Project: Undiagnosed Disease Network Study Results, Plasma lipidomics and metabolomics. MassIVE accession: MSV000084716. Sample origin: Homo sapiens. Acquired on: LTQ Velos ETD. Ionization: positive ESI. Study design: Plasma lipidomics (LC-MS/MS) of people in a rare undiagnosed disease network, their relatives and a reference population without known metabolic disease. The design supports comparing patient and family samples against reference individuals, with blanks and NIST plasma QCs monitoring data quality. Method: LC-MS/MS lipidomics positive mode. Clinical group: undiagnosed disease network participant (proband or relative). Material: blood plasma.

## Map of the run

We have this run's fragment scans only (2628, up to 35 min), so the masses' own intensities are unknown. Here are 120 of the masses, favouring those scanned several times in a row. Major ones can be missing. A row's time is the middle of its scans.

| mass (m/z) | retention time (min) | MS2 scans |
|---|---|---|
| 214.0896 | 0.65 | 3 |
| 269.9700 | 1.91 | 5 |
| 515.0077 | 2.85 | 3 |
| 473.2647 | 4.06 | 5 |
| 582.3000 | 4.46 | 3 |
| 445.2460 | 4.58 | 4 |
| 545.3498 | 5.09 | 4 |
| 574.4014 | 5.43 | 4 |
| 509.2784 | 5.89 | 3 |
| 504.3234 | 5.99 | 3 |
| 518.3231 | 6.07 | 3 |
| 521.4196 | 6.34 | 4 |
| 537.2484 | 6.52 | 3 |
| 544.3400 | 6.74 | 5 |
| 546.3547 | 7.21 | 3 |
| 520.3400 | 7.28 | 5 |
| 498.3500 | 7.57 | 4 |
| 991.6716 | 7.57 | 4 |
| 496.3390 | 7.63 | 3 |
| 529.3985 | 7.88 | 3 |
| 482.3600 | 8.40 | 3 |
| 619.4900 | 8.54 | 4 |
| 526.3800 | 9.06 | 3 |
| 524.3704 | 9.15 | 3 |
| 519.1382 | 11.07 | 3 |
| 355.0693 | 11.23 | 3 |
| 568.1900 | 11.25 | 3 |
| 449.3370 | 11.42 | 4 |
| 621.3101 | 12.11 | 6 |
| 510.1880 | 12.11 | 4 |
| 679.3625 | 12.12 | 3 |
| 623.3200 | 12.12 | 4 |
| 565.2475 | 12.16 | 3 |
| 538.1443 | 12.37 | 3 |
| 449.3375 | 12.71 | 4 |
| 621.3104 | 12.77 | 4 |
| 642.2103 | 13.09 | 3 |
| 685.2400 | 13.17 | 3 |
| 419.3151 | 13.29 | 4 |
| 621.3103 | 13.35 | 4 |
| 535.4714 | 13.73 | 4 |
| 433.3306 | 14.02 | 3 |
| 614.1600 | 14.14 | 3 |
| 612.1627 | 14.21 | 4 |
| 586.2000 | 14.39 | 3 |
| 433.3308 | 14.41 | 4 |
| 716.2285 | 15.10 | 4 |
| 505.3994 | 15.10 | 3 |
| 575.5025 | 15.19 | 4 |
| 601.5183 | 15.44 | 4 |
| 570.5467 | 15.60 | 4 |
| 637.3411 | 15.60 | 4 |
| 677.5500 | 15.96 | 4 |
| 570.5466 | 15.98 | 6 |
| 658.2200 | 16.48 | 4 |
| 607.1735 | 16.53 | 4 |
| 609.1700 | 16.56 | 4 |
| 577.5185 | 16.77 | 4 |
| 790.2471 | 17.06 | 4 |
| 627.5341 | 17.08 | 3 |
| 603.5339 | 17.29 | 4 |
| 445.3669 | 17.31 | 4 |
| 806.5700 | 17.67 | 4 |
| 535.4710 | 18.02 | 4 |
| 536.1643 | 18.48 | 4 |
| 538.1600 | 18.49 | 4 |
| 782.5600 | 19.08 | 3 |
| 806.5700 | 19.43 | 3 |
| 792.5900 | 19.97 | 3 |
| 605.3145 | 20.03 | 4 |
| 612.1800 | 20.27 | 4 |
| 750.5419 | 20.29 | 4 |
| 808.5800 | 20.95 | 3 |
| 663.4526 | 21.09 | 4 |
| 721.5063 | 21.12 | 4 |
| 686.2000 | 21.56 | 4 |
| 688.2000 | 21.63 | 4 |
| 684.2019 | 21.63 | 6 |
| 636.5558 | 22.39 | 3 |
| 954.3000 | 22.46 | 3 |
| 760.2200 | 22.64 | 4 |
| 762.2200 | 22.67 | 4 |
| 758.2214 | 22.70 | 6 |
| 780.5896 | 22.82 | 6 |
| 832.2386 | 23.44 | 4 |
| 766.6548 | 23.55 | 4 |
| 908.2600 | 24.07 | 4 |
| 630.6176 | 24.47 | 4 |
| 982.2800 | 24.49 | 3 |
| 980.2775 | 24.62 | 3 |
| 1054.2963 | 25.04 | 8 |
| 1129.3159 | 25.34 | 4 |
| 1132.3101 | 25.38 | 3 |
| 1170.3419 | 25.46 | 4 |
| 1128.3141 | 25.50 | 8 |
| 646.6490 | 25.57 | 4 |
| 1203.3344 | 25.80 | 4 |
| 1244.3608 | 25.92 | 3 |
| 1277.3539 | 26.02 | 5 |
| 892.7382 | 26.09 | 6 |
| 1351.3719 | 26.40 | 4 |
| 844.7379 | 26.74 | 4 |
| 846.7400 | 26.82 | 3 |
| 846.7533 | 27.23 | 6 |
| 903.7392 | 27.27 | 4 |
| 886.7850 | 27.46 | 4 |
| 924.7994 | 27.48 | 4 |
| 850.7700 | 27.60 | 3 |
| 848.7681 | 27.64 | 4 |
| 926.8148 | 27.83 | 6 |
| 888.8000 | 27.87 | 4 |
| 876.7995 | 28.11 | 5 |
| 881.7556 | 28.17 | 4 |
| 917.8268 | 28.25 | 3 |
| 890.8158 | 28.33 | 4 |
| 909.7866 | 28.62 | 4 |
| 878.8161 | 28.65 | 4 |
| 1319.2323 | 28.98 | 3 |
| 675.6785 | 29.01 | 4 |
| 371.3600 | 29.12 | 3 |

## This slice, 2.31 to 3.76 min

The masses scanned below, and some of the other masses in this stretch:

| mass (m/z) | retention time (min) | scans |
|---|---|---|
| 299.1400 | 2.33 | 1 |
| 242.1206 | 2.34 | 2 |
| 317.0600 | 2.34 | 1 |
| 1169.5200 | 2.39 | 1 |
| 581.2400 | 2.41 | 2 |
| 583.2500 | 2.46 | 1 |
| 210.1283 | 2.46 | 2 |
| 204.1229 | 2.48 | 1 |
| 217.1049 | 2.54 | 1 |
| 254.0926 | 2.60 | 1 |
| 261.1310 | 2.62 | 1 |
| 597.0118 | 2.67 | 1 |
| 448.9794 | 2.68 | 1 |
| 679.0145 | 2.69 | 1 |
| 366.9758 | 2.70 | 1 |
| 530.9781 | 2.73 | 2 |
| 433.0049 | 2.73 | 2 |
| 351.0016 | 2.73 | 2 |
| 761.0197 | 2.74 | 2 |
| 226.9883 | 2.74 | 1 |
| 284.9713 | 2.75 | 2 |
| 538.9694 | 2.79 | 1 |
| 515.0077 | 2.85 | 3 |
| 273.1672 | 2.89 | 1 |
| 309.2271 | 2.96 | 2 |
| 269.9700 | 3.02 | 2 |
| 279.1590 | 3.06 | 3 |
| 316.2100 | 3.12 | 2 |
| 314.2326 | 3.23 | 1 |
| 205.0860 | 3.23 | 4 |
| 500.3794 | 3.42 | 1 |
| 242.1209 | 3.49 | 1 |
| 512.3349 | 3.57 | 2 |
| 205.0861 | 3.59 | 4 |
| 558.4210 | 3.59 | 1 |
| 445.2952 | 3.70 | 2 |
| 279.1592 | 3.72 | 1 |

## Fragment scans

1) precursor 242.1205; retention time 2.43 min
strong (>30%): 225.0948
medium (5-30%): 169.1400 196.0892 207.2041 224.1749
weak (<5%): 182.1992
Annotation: Tentative composition C12H20NO2S+. Likely class: Benzene and substituted derivatives.
Assigned peaks: 225.0948 = C12H17O2S+ (NH3 lost)

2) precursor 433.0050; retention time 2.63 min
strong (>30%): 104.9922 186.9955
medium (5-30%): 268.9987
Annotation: Probably not a sample metabolite as such: salt cluster ion, C10H15O10Na6+.

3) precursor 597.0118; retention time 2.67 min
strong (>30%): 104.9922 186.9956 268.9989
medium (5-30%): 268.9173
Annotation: Probably not a sample metabolite as such: salt cluster ion, C14H21O14Na8+.

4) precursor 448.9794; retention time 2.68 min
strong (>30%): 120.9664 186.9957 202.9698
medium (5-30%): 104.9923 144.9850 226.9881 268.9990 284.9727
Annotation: Reads as inorganic or metal-containing ion.

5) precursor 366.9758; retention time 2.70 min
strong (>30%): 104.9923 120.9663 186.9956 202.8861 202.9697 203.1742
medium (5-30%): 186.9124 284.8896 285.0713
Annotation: Probably not a sample metabolite as such: salt cluster ion, C8H12O8Na4K+.

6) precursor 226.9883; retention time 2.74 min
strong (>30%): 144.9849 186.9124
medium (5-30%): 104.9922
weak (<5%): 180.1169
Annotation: Probably not a sample metabolite as such: salt cluster ion, C4H7O5Na4+.

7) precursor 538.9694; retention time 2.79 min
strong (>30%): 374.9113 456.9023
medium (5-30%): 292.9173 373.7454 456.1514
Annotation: Reads as inorganic or metal-containing ion. This scan alone may not settle the call.

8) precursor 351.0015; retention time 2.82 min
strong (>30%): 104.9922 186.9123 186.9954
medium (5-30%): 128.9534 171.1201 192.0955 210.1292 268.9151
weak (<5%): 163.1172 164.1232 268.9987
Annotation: Probably not a sample metabolite as such: salt cluster ion, C8H12O8Na5+.

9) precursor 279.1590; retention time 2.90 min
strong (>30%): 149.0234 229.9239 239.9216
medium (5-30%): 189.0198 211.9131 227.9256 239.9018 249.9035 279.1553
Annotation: Tentative composition C16H23O4+. Much of the strong signal is not assigned to this ion.

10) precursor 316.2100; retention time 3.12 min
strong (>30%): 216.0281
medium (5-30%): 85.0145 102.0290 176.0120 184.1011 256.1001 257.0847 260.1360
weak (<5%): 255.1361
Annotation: Tentative composition C16H30NO5+. This scan alone may not settle the call. Much of the strong signal is not assigned to this ion.

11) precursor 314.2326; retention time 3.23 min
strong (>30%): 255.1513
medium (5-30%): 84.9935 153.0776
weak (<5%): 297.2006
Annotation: Tentative composition C17H32NO4+. This scan alone may not settle the call. Much of the strong signal is not assigned to this ion.

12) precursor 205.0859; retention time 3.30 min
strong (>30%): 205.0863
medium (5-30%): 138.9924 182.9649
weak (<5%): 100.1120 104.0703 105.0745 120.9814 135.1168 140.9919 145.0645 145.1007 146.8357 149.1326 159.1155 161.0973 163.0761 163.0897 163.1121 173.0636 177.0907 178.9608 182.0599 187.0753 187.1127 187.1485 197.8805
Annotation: Tentative composition C12H13O3+. This scan alone may not settle the call.

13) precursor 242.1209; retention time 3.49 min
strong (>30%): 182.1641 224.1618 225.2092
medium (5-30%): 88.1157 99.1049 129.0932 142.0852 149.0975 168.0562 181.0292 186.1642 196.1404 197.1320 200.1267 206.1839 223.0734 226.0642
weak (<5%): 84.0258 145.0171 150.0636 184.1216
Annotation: Tentative composition C12H20NO2S+. This scan alone may not settle the call. Much of the strong signal is not assigned to this ion.

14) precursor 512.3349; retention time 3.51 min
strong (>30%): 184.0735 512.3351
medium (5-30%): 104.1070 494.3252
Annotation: A weak lead: LPC 16:0;O, C24H50NO8P, [M+H]+.
Assigned peaks: 512.3351 = C24H51NO8P+ precursor; 494.3252 = C24H49NO7P+ (H2O lost); 184.0735 = C5H15NO4P+; 104.1070 = C5H14NO+

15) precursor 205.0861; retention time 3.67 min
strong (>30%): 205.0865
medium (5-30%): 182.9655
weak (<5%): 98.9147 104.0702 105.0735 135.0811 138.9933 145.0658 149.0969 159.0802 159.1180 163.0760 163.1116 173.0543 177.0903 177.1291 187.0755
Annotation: Composition C12H13O3+; not identified further. This scan alone may not settle the call.

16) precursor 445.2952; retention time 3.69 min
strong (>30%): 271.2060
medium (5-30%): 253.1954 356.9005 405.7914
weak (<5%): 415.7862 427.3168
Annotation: C27H41O5+; most likely C27H40O5 as [M+H]+. No structure assigned. Likely class: Steroids and steroid derivatives.
Assigned peaks: 271.2060 = C19H27O+; 253.1954 = C19H25+

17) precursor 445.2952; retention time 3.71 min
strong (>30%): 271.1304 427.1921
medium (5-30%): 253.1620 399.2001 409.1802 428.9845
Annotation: Composition C27H41O5+; not identified further. This scan alone may not settle the call. Much of the strong signal is not assigned to this ion.

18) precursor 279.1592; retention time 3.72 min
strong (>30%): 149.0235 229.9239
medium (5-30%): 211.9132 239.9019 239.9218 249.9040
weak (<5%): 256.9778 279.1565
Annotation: [M+H]+ of C16H22O4; a weak lead is Dibutyl phthalate, CCCCOC(=O)c1ccccc1C(=O)OCCCC or something close to it.

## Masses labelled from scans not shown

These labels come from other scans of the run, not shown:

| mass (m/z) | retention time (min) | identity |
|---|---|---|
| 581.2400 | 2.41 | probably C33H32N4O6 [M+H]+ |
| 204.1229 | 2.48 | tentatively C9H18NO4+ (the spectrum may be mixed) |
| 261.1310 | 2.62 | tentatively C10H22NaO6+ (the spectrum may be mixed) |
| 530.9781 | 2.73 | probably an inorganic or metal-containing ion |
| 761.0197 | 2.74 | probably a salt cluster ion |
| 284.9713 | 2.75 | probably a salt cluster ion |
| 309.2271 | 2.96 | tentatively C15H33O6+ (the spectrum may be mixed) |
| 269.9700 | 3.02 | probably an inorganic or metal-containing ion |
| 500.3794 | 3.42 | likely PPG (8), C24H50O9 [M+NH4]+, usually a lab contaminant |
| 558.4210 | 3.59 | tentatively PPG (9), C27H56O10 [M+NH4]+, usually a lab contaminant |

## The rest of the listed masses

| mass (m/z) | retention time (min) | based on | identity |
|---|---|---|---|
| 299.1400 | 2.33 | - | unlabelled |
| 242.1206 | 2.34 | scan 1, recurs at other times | tentatively C12H20NO2S+ (perhaps background, or a peak's tail) |
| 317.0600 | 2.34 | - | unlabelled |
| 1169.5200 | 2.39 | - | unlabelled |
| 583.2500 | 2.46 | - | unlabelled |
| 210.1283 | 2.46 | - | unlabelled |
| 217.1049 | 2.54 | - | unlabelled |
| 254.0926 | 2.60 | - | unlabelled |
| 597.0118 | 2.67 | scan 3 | probably a salt cluster ion |
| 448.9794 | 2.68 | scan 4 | probably an inorganic or metal-containing ion |
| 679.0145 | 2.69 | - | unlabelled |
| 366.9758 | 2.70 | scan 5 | probably a salt cluster ion |
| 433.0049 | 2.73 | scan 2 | probably a salt cluster ion |
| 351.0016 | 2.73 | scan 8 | probably a salt cluster ion |
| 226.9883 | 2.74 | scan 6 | probably a salt cluster ion |
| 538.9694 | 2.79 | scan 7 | probably an inorganic or metal-containing ion |
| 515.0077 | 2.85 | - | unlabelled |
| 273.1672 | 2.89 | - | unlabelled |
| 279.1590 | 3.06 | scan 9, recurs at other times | tentatively C16H23O4+ (the spectrum may be mixed) (perhaps background, or a peak's tail) |
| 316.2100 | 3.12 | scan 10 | tentatively C16H30NO5+ (the spectrum may be mixed) |
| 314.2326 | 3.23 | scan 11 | tentatively C17H32NO4+ (the spectrum may be mixed) |
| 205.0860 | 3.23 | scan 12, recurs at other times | tentatively C12H13O3+ (perhaps background, or a peak's tail) |
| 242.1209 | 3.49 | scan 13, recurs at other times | tentatively C12H20NO2S+ (the spectrum may be mixed) (perhaps background, or a peak's tail) |
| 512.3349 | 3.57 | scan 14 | tentatively LPC 16:0;O, C24H50NO8P [M+H]+ |
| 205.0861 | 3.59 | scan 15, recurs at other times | probably C12H13O3+ (perhaps background, or a peak's tail) |
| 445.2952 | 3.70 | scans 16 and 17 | probably C27H40O5 [M+H]+ |
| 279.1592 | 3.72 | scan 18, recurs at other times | tentatively Dibutyl phthalate or an isomer, C16H22O4 [M+H]+, usually a lab contaminant (perhaps background, or a peak's tail) |